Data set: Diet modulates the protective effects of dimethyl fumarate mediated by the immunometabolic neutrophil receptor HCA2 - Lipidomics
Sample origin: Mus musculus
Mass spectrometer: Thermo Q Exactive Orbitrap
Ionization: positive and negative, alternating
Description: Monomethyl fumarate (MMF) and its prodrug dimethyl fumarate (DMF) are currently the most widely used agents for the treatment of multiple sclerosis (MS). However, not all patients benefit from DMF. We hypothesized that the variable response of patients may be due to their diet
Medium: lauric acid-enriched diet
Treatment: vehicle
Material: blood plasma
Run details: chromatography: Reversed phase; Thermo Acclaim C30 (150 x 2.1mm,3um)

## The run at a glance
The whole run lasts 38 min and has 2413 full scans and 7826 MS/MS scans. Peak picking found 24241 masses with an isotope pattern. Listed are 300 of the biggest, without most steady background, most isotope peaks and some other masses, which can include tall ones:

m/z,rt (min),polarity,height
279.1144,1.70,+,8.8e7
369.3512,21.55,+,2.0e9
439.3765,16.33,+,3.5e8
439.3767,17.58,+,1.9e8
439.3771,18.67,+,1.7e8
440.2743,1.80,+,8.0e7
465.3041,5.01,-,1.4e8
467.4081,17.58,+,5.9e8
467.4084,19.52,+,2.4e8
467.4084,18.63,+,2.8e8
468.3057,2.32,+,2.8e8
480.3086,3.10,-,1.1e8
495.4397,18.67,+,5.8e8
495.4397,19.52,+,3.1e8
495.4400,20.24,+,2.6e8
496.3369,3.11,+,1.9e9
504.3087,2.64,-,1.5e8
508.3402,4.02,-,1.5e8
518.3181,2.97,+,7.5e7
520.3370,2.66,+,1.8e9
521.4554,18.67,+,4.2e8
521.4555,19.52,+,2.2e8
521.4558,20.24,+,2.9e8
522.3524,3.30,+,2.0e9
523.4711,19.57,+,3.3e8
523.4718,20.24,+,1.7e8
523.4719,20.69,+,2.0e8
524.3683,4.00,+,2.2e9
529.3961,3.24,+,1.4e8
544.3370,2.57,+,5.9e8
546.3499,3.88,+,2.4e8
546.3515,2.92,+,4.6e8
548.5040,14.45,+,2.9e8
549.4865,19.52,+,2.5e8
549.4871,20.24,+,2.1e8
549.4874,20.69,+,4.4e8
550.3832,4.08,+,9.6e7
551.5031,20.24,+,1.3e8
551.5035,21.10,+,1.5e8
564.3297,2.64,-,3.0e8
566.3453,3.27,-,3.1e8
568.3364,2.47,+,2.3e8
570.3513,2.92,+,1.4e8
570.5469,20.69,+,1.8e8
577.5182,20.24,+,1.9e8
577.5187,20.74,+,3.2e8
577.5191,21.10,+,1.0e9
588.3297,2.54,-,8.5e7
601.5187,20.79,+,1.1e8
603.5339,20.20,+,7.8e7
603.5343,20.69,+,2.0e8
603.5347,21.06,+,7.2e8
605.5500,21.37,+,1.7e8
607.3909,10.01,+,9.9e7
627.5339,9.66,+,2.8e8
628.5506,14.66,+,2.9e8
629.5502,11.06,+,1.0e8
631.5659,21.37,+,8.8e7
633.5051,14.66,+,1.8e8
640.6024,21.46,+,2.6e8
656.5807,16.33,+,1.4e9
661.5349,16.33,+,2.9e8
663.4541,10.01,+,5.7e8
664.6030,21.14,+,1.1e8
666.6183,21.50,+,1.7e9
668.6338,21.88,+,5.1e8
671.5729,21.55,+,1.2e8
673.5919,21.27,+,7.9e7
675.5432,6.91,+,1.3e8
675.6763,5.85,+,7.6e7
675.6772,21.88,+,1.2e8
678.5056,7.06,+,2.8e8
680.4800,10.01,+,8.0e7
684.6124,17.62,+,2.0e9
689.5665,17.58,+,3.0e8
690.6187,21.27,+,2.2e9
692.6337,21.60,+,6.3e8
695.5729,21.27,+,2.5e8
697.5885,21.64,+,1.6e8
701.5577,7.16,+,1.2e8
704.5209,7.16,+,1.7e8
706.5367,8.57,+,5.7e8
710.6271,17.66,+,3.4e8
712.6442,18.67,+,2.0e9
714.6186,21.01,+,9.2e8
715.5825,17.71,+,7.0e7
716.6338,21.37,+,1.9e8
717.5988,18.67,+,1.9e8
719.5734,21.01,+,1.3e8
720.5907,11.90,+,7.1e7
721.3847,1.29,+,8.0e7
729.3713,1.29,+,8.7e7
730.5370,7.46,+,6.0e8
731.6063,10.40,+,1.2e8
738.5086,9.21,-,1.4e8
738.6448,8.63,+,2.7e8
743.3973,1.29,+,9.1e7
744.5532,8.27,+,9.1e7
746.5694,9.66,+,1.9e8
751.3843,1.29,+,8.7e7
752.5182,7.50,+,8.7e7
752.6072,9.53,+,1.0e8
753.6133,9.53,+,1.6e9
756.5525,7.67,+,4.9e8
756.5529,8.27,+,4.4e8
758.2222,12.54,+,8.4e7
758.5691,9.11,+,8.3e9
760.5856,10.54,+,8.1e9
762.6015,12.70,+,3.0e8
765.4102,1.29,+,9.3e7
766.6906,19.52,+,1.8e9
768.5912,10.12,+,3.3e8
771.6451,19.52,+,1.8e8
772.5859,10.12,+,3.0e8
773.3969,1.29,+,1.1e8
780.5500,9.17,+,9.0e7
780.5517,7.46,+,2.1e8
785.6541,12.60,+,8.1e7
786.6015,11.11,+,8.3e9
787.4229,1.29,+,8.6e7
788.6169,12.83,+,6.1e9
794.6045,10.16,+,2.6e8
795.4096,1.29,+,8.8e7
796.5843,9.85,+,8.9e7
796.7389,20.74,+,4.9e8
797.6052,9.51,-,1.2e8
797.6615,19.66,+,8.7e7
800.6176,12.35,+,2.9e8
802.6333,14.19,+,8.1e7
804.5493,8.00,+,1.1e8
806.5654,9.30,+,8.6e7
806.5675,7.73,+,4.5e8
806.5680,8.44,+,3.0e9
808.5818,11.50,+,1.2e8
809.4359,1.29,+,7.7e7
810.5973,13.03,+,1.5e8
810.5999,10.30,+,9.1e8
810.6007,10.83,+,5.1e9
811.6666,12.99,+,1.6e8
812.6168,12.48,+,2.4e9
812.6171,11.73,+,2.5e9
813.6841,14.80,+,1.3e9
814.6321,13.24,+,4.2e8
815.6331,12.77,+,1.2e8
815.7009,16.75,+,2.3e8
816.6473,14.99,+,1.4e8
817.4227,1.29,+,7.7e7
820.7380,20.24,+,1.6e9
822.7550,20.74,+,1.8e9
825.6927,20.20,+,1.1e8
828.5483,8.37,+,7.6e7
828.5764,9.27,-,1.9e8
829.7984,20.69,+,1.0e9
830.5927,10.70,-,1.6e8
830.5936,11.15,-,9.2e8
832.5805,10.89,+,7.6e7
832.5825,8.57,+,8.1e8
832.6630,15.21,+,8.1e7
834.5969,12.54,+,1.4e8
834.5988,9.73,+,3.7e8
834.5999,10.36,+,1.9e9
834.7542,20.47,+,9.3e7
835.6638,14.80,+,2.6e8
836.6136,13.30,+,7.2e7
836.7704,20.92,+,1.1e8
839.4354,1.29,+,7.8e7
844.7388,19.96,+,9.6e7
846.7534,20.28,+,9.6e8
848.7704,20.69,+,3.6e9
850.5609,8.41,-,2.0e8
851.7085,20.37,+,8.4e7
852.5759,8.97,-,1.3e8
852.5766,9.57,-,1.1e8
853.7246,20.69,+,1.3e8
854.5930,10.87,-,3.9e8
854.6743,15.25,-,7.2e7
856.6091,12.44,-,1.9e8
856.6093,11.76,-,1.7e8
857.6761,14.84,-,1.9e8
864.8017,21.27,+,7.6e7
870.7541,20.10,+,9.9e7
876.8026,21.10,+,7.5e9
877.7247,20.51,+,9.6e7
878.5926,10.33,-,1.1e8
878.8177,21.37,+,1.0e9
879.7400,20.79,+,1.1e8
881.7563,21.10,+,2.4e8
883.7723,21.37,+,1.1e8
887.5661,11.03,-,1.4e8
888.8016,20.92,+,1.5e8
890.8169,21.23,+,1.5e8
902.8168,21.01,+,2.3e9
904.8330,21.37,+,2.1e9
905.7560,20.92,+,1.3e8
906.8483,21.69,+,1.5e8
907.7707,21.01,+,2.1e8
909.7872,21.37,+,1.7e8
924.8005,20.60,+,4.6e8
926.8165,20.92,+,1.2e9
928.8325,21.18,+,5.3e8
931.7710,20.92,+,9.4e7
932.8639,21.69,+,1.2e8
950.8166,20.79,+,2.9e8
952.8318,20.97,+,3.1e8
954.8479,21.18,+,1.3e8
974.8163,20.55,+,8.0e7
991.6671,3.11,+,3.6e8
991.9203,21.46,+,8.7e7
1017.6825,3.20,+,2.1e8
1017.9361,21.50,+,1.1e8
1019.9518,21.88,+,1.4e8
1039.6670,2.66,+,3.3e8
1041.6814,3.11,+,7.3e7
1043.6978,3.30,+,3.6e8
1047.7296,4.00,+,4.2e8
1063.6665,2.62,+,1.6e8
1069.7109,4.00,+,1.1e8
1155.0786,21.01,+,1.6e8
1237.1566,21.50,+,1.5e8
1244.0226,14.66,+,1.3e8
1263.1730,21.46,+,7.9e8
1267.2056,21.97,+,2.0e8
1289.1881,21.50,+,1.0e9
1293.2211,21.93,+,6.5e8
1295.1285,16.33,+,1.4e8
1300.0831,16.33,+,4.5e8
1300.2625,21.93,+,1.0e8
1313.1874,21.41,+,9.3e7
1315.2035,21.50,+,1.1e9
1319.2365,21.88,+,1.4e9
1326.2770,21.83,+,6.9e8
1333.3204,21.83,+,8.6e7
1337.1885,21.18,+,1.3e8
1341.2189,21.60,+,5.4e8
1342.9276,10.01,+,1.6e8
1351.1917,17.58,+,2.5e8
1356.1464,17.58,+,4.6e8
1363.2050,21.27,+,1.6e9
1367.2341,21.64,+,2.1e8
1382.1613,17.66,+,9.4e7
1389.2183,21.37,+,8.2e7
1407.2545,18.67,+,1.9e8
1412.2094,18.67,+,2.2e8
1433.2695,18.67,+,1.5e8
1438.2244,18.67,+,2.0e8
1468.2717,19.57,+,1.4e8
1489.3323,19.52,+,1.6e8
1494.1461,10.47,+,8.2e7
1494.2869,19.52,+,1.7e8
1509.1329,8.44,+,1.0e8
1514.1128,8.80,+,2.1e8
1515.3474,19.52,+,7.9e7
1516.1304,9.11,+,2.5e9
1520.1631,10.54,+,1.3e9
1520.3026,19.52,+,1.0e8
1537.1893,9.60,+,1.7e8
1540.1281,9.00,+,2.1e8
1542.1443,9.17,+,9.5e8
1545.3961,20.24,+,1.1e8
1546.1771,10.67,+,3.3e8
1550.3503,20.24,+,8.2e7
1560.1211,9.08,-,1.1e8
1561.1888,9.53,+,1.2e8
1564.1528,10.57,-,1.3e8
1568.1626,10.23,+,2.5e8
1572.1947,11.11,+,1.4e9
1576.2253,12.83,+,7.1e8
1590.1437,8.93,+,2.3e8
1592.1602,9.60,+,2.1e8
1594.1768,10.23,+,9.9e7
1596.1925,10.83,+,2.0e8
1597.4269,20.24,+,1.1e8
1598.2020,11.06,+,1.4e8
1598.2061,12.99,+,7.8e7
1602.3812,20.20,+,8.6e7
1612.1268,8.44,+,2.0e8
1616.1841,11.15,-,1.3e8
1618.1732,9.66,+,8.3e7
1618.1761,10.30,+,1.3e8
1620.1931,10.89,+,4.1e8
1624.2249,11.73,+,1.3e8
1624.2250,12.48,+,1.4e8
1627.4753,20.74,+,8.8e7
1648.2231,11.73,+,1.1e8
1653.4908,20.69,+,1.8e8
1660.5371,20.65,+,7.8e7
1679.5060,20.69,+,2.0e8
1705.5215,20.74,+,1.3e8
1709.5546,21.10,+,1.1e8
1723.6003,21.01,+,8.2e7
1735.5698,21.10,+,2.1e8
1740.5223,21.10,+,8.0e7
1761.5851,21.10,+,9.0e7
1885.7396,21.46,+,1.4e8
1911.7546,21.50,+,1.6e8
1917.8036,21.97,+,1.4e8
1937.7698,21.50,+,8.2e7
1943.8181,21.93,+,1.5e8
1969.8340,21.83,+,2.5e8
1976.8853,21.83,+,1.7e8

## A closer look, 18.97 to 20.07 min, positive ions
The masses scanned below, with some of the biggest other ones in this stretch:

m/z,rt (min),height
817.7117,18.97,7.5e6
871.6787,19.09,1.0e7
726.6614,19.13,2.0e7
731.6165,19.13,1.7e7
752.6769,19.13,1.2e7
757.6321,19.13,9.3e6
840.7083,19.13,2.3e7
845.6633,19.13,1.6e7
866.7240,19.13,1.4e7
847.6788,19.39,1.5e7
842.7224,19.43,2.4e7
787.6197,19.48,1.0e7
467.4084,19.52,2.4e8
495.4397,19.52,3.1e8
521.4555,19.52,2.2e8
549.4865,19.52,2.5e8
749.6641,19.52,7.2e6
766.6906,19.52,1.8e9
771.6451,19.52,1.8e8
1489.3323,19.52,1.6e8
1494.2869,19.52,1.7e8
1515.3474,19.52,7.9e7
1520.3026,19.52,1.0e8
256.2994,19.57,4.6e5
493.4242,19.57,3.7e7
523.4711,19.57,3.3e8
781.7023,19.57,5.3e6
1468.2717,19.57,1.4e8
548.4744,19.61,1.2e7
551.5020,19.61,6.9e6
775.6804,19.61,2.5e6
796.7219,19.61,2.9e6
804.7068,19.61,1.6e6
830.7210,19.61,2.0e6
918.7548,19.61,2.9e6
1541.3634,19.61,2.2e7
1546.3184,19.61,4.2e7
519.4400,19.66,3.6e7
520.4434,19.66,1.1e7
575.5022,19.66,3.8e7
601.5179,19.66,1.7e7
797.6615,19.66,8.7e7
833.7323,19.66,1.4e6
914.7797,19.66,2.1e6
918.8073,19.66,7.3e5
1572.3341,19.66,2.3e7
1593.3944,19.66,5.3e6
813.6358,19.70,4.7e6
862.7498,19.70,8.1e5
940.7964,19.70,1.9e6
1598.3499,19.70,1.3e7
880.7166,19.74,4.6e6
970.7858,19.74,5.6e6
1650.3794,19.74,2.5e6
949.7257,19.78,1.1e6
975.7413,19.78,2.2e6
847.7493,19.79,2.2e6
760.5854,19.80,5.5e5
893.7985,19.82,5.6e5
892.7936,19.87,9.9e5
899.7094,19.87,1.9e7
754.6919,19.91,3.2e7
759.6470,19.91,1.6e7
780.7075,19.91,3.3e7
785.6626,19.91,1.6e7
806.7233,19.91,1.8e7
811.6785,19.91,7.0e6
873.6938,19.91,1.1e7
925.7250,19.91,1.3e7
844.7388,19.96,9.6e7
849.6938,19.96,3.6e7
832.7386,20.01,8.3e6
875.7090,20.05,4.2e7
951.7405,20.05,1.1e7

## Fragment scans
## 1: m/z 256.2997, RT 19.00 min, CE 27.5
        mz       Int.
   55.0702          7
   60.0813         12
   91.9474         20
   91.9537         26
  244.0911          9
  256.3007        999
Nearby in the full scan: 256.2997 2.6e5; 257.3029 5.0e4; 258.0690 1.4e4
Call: Ion formula probably C17H38N+.

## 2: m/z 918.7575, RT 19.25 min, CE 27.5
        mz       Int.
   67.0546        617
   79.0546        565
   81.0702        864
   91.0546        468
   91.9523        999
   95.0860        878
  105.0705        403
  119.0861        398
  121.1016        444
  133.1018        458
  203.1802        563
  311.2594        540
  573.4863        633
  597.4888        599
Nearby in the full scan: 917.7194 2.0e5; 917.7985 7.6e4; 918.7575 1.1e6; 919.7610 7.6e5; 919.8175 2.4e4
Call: Composition C59H100NO6+; not identified further.
Fragment ions: 67.0546 C5H7+; 79.0546 C6H7+; 81.0702 C6H9+; 91.0546 C7H7+; 95.0860 C7H11+; 105.0705 C8H9+; 119.0861 C9H11+; 121.1016 C9H13+; 133.1018 C10H13+; 203.1802 C15H23+; 311.2594 C19H35O3+; 573.4863 C37H65O4+; 597.4888 C39H65O4+

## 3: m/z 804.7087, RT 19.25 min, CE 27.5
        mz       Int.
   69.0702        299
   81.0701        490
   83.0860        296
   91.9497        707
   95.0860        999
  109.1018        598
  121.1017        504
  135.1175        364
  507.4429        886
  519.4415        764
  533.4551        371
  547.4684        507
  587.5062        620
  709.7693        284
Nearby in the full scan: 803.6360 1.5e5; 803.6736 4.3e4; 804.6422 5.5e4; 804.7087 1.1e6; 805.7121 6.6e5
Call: Level 3: TG 47:3 | C50H90O6 | [M+NH4]+.
Fragment ions: 69.0702 C5H9+; 81.0701 C6H9+; 83.0860 C6H11+; 95.0860 C7H11+; 109.1018 C8H13+; 121.1017 C9H13+; 135.1175 C10H15+; 507.4429 C32H59O4+; 519.4415 C33H59O4+; 533.4551 C34H61O4+; 587.5062 C38H67O4+

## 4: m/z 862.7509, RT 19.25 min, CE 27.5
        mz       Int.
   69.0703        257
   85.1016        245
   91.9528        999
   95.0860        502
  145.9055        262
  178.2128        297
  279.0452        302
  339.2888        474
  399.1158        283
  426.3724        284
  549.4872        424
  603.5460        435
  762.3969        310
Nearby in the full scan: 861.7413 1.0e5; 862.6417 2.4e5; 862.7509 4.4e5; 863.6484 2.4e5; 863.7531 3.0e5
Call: Fragments with one fitting formula: 95.0860 C7H11+, 85.1016 C6H13+, 69.0703 C5H9+.

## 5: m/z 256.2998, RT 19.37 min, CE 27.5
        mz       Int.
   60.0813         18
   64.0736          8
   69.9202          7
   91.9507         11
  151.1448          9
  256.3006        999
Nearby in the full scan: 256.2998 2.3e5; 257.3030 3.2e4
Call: Composition C17H38N+; not identified further.

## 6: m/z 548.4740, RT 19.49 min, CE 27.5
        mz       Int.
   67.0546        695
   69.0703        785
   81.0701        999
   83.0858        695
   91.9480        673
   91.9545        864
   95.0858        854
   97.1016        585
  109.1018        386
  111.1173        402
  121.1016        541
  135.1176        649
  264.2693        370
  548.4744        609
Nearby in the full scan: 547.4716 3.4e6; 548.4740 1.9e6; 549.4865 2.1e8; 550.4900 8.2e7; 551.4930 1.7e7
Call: Ion formula probably C35H63O4+. What was isolated is the M+1 isotope of that ion.

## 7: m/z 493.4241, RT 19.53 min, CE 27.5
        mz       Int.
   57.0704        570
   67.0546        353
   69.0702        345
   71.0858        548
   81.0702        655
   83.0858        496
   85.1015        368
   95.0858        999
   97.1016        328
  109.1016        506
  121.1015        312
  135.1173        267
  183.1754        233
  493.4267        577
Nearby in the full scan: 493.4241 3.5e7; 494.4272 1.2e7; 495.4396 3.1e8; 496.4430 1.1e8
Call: Composition C31H57O4+; not identified further. Class: Glycerolipids.
Fragment ions: 57.0704 C4H9+; 67.0546 C5H7+; 69.0702 C5H9+; 71.0858 C5H11+; 81.0702 C6H9+; 83.0858 C6H11+; 85.1015 C6H13+; 95.0858 C7H11+; 97.1016 C7H13+; 109.1016 C8H13+; 121.1015 C9H13+; 135.1173 C10H15+; 183.1754 C12H23O+; 493.4267 precursor

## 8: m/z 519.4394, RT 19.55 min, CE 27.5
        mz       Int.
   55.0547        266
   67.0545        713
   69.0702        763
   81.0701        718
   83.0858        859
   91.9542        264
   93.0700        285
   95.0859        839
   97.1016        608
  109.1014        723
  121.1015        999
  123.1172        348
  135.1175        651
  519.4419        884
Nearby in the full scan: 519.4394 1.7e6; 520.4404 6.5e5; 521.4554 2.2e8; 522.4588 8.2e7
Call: Composition C33H59O4+; not identified further.
Fragment ions: 55.0547 C4H7+; 67.0545 C5H7+; 69.0702 C5H9+; 81.0701 C6H9+; 83.0858 C6H11+; 93.0700 C7H9+; 95.0859 C7H11+; 97.1016 C7H13+; 109.1014 C8H13+; 121.1015 C9H13+; 123.1172 C9H15+; 135.1175 C10H15+; 519.4419 precursor

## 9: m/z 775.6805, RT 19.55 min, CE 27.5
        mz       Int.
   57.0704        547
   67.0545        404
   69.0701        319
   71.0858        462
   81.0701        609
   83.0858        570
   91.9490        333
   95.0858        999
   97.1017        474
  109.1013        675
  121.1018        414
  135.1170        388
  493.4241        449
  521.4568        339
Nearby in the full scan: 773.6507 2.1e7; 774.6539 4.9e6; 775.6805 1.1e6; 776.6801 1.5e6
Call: Fragments with one fitting formula: 121.1018 C9H13+, 109.1013 C8H13+, 97.1017 C7H13+, 95.0858 C7H11+, 83.0858 C6H11+, 81.0701 C6H9+, 71.0858 C5H11+, 69.0701 C5H9+, 67.0545 C5H7+, 57.0704 C4H9+.

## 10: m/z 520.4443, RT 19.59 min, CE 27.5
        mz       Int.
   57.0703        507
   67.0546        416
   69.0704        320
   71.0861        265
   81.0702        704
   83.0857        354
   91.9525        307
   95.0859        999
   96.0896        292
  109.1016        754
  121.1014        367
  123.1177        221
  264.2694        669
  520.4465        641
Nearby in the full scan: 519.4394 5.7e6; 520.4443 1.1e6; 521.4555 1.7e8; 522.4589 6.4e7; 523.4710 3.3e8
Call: Ion formula probably C33H59O4+.

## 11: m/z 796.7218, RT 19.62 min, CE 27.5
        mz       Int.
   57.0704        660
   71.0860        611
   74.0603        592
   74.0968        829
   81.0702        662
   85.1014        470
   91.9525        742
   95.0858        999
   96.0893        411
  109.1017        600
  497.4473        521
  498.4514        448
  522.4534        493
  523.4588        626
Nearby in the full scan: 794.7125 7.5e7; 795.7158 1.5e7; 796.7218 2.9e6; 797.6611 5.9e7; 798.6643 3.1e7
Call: Fragments with one fitting formula: 109.1017 C8H13+, 95.0858 C7H11+, 85.1014 C6H13+, 81.0702 C6H9+, 74.0968 C4H12N+, 74.0603 C3H8NO+, 71.0860 C5H11+, 57.0704 C4H9+.

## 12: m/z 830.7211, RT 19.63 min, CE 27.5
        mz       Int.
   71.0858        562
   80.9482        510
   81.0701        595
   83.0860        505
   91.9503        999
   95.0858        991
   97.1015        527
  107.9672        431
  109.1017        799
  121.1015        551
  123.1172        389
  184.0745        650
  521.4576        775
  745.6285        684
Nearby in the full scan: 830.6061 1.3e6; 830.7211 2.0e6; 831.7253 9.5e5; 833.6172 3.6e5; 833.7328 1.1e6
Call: Fragments with one fitting formula: 123.1172 C9H15+, 121.1015 C9H13+, 109.1017 C8H13+, 97.1015 C7H13+, 95.0858 C7H11+, 83.0860 C6H11+, 81.0701 C6H9+, 71.0858 C5H11+.

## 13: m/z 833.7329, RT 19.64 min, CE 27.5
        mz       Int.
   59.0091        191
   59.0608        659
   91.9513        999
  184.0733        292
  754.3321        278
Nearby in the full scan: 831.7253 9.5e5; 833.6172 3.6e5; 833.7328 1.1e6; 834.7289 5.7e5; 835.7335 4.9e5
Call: Composition C51H97N2O6+; not identified further. This ion alone may not settle the call. Much of the strong signal is not assigned to this ion.

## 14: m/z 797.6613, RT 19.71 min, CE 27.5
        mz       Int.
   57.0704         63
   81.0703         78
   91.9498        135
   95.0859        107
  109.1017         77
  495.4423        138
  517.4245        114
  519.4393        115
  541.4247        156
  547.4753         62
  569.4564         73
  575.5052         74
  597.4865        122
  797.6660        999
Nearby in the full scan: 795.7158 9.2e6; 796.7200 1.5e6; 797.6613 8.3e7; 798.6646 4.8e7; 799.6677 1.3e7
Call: Ion C49H90NaO6+, likely [M+Na]+ of C49H90O6; structure open.
Fragment ions: 57.0704 C4H9+; 81.0703 C6H9+; 95.0859 C7H11+; 109.1017 C8H13+; 541.4247 C33H58NaO4+; 569.4564 C35H62NaO4+; 597.4865 C37H66NaO4+; 797.6660 precursor

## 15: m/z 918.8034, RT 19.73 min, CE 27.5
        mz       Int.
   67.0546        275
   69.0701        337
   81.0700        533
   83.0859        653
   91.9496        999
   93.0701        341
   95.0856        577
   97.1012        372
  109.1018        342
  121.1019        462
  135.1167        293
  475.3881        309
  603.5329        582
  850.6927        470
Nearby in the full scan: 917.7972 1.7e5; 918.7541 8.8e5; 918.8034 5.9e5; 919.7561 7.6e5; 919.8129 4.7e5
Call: Fragments with one fitting formula: 121.1019 C9H13+, 109.1018 C8H13+, 97.1012 C7H13+, 95.0856 C7H11+, 93.0701 C7H9+, 83.0859 C6H11+, 81.0700 C6H9+, 69.0701 C5H9+, 67.0546 C5H7+. The spectrum may be mixed.

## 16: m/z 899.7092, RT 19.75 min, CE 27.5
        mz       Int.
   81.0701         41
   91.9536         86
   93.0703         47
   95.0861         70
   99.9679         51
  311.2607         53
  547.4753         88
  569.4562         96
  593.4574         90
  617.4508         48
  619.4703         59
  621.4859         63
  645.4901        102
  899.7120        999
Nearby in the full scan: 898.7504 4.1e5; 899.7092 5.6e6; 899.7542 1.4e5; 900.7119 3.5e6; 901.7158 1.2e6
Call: Ion formula probably C57H96NaO6+.
Fragment ions: 81.0701 C6H9+; 93.0703 C7H9+; 95.0861 C7H11+; 311.2607 C19H35O3+; 617.4508 C39H62NaO4+; 899.7120 precursor

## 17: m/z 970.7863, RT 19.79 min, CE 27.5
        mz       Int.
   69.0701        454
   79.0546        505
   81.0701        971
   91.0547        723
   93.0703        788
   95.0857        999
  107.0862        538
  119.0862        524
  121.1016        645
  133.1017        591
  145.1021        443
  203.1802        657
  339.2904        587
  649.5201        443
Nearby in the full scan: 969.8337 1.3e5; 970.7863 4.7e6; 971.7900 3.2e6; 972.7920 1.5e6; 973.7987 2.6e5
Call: Ion formula probably C63H104NO6+.
Fragment ions: 69.0701 C5H9+; 79.0546 C6H7+; 81.0701 C6H9+; 91.0547 C7H7+; 93.0703 C7H9+; 95.0857 C7H11+; 107.0862 C8H11+; 119.0862 C9H11+; 121.1016 C9H13+; 133.1017 C10H13+; 145.1021 C11H13+; 203.1802 C15H23+; 339.2904 C21H39O3+; 649.5201 C43H69O4+

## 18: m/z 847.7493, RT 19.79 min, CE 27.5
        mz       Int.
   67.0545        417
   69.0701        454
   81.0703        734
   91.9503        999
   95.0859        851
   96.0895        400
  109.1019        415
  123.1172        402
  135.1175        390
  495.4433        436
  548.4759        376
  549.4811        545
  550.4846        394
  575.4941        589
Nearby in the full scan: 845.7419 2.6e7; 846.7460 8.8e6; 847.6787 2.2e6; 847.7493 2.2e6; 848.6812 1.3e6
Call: Ion formula probably C52H99N2O6+. This ion alone may not settle the call. The spectrum may be mixed.
Fragment ions: 67.0545 C5H7+; 69.0701 C5H9+; 81.0703 C6H9+; 95.0859 C7H11+; 109.1019 C8H13+; 123.1172 C9H15+; 135.1175 C10H15+; 495.4433 C31H59O4+; 549.4811 C30H65N2O6+; 550.4846 C34H64NO4+

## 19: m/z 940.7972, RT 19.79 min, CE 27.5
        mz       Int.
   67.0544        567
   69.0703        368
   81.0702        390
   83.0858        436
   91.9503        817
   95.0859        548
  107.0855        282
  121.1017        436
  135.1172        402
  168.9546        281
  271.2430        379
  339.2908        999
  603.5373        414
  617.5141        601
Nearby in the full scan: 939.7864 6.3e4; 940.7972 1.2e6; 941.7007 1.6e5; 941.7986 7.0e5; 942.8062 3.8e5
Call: Fragments with one fitting formula: 135.1172 C10H15+, 121.1017 C9H13+, 95.0859 C7H11+, 83.0858 C6H11+, 81.0702 C6H9+, 69.0703 C5H9+, 67.0544 C5H7+.

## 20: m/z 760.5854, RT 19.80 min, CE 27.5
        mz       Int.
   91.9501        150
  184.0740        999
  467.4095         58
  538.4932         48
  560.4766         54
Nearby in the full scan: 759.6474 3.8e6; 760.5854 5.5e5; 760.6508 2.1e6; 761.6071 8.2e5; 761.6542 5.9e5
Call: Ion C42H83NO8P+, likely [M+H]+ of C42H82NO8P; structure open. The spectrum may be mixed.
Fragment ions: 184.0740 C5H15NO4P+; 467.4095 C29H55O4+

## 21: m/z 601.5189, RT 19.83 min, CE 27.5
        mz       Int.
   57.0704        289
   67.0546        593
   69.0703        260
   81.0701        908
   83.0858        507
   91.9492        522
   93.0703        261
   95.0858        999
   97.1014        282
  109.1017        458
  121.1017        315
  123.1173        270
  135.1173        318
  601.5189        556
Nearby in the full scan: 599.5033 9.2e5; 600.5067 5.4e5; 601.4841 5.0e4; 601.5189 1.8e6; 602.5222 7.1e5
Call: Ion C39H69O4+, likely [M+H-H2O]+ of C39H70O5; structure open. Class: Glycerolipids.
Fragment ions: 57.0704 C4H9+; 67.0546 C5H7+; 69.0703 C5H9+; 81.0701 C6H9+; 83.0858 C6H11+; 93.0703 C7H9+; 95.0858 C7H11+; 97.1014 C7H13+; 109.1017 C8H13+; 121.1017 C9H13+; 123.1173 C9H15+; 135.1173 C10H15+; 601.5189 precursor

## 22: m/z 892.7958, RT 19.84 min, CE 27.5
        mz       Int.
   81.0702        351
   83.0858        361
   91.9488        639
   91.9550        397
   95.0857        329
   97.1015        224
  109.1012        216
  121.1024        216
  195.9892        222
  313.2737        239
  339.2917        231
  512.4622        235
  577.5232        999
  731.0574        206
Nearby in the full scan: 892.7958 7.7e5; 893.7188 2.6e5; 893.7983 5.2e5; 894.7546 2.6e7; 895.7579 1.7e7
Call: Ion formula probably C55H106NO7+.
Fragment ions: 81.0702 C6H9+; 83.0858 C6H11+; 95.0857 C7H11+; 97.1015 C7H13+; 109.1012 C8H13+; 121.1024 C9H13+; 313.2737 C19H37O3+; 339.2917 C21H39O3+; 577.5232 C37H69O4+

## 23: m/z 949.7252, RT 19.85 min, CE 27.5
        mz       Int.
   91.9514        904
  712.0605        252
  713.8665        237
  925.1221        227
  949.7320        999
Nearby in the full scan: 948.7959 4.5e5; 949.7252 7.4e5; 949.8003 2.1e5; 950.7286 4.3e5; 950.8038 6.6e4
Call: Ion formula probably C61H98NaO6+. A better scan would help confirm this. Much of the strong signal is not assigned to this ion.

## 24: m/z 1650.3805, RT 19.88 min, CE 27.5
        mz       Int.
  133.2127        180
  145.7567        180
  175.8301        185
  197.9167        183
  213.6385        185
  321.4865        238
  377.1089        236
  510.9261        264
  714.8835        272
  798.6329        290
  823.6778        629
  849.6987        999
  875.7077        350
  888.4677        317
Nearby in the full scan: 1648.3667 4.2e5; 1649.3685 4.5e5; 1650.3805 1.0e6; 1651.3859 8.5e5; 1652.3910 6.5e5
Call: Ion formula probably C106H185O12+. This ion alone may not settle the call. Much of the strong signal is not assigned to this ion.

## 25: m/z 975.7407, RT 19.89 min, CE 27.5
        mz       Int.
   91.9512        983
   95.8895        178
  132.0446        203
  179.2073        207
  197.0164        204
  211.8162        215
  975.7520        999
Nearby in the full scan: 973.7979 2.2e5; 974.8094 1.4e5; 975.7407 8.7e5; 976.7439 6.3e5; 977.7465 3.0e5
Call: Ion formula probably C63H100NaO6+. A better scan would help confirm this. Much of the strong signal is not assigned to this ion.

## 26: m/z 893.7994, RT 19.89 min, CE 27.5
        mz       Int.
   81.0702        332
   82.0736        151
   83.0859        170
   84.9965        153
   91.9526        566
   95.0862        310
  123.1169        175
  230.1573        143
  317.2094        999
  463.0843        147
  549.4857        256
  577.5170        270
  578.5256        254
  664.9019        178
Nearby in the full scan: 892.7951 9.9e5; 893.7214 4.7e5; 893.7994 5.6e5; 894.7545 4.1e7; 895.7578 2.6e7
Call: Fragments with one fitting formula: 95.0862 C7H11+, 83.0859 C6H11+, 81.0702 C6H9+.

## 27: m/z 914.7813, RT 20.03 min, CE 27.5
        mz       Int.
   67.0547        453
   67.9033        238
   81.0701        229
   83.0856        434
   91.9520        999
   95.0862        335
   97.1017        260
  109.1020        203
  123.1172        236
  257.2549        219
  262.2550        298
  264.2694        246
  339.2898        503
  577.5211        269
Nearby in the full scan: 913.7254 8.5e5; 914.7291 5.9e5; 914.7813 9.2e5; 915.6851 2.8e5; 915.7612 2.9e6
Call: Ion formula probably C57H104NO7+. A better scan would help confirm this.
Fragment ions: 67.0547 C5H7+; 81.0701 C6H9+; 83.0856 C6H11+; 95.0862 C7H11+; 97.1017 C7H13+; 109.1020 C8H13+; 123.1172 C9H15+; 262.2550 C18H32N+; 264.2694 C18H34N+; 339.2898 C21H39O3+; 577.5211 C37H69O4+

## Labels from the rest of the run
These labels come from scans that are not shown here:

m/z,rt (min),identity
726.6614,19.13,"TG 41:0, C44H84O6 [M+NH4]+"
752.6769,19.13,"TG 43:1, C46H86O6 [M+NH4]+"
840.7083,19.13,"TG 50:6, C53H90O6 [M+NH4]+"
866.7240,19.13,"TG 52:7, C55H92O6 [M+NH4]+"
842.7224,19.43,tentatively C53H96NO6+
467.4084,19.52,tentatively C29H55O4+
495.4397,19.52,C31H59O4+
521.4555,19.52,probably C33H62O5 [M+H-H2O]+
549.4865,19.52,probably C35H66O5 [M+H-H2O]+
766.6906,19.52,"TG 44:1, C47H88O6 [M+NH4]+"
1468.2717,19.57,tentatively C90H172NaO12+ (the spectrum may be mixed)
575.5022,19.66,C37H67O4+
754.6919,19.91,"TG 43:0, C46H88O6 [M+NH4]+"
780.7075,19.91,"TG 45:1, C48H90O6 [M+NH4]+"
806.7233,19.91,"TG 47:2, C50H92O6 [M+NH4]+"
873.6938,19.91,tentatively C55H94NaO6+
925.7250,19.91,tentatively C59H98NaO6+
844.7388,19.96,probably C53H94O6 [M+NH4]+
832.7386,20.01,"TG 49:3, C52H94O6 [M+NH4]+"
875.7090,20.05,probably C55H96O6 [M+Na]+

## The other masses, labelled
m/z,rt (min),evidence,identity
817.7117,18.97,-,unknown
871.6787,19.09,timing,probably [M+Na]+ of the molecule that gives 866.7240 (TG 52:7)
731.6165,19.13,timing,probably [M+Na]+ of the molecule that gives 726.6614 (TG 41:0)
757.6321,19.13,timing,probably [M+Na]+ of the molecule that gives 752.6769 (TG 43:1)
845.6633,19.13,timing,probably [M+Na]+ of the molecule that gives 840.7083 (TG 50:6)
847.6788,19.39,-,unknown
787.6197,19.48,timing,probably [M+K]+ of the molecule that gives 766.6906 (TG 44:1)
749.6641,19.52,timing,probably [M+H]+ of the molecule that gives 766.6906 (TG 44:1)
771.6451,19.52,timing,probably [M+Na]+ of the molecule that gives 766.6906 (TG 44:1)
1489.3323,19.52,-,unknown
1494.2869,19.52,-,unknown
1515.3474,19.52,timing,probably [2M+NH4]+ of the molecule that gives 766.6906 (TG 44:1)
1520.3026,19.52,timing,probably [2M+Na]+ of the molecule that gives 766.6906 (TG 44:1)
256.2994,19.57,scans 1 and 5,tentatively C17H38N+
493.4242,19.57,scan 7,C31H57O4+
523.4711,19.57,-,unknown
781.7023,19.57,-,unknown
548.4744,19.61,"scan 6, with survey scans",probably an isotope peak of 547.4711
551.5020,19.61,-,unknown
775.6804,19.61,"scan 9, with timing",probably [M+H]+ of the molecule that gives 797.6615 (C49H90O6)
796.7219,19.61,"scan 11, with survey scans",probably an isotope peak of 792.7061
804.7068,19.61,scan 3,"TG 47:3, C50H90O6 [M+NH4]+"
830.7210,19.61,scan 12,unknown
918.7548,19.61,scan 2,C59H100NO6+
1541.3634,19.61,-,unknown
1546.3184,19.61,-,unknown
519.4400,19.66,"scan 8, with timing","C33H59O4+, probably an in-source fragment of the molecule that gives 797.6615 (C49H90O6)"
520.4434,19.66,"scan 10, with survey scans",probably an isotope peak of 519.4400
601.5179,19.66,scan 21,probably C39H70O5 [M+H-H2O]+
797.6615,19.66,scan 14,probably C49H90O6 [M+Na]+
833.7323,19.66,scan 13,probably C51H97N2O6+ (the spectrum may be mixed)
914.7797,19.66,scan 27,tentatively C57H104NO7+
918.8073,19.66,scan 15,unknown
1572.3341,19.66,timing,probably [2M+Na]+ of the molecule that gives 797.6615 (C49H90O6)
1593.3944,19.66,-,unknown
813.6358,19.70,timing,probably [M+K]+ of the molecule that gives 797.6615 (C49H90O6)
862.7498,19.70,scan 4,unknown
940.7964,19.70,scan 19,unknown
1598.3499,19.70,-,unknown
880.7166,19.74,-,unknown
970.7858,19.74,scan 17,tentatively C63H104NO6+
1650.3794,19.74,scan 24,tentatively C106H185O12+ (the spectrum may be mixed)
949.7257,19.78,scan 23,tentatively C61H98NaO6+ (the spectrum may be mixed)
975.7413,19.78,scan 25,tentatively C63H100NaO6+ (the spectrum may be mixed)
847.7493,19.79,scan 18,tentatively C52H99N2O6+ (the spectrum may be mixed)
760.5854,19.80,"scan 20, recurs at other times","probably C42H82NO8P [M+H]+ (the spectrum may be mixed) (perhaps background, or a peak's tail)"
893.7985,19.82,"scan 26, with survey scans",probably an isotope peak of 892.7936
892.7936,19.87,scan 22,tentatively C55H106NO7+
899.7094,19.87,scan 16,tentatively C57H96NaO6+
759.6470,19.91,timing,probably [M+Na]+ of the molecule that gives 754.6919 (TG 43:0)
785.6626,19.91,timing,probably [M+Na]+ of the molecule that gives 780.7075 (TG 45:1)
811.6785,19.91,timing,probably [M+Na]+ of the molecule that gives 806.7233 (TG 47:2)
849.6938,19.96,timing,probably [M+Na]+ of the molecule that gives 844.7388 (C53H94O6)
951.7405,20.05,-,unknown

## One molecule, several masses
- At 19.13 min, 2 masses probably come from one molecule, TG 50:6 (C53H90O6): 840.7083 [M+NH4]+ and 845.6633 [M+Na]+.
- At 19.13 min, 2 masses probably come from one molecule, TG 41:0 (C44H84O6): 726.6614 [M+NH4]+ and 731.6165 [M+Na]+.
- At 19.13 min, 2 masses probably come from one molecule, TG 52:7 (C55H92O6): 866.7240 [M+NH4]+ and 871.6787 [M+Na]+.
- At 19.13 min, 2 masses probably come from one molecule, TG 43:1 (C46H86O6): 752.6769 [M+NH4]+ and 757.6321 [M+Na]+.
- At 19.52 min, 6 masses probably come from one molecule, TG 44:1 (C47H88O6): 766.6906 [M+NH4]+, 749.6641 [M+H]+, 771.6451 [M+Na]+, 787.6197 [M+K]+, 1520.3026 [2M+Na]+ and 1515.3474 [2M+NH4]+.
- At 19.66 min, 5 masses probably come from one molecule, C49H90O6: 797.6615 [M+Na]+, 775.6804 [M+H]+, 813.6358 [M+K]+, 1572.3341 [2M+Na]+ and 519.4400 fragment.
- At 19.91 min, 2 masses probably come from one molecule, TG 45:1 (C48H90O6): 780.7075 [M+NH4]+ and 785.6626 [M+Na]+.
- At 19.91 min, 2 masses probably come from one molecule, TG 43:0 (C46H88O6): 754.6919 [M+NH4]+ and 759.6470 [M+Na]+.
- At 19.91 min, 2 masses probably come from one molecule, TG 47:2 (C50H92O6): 806.7233 [M+NH4]+ and 811.6785 [M+Na]+.
- At 19.96 min, 2 masses probably come from one molecule, C53H94O6: 844.7388 [M+NH4]+ and 849.6938 [M+Na]+.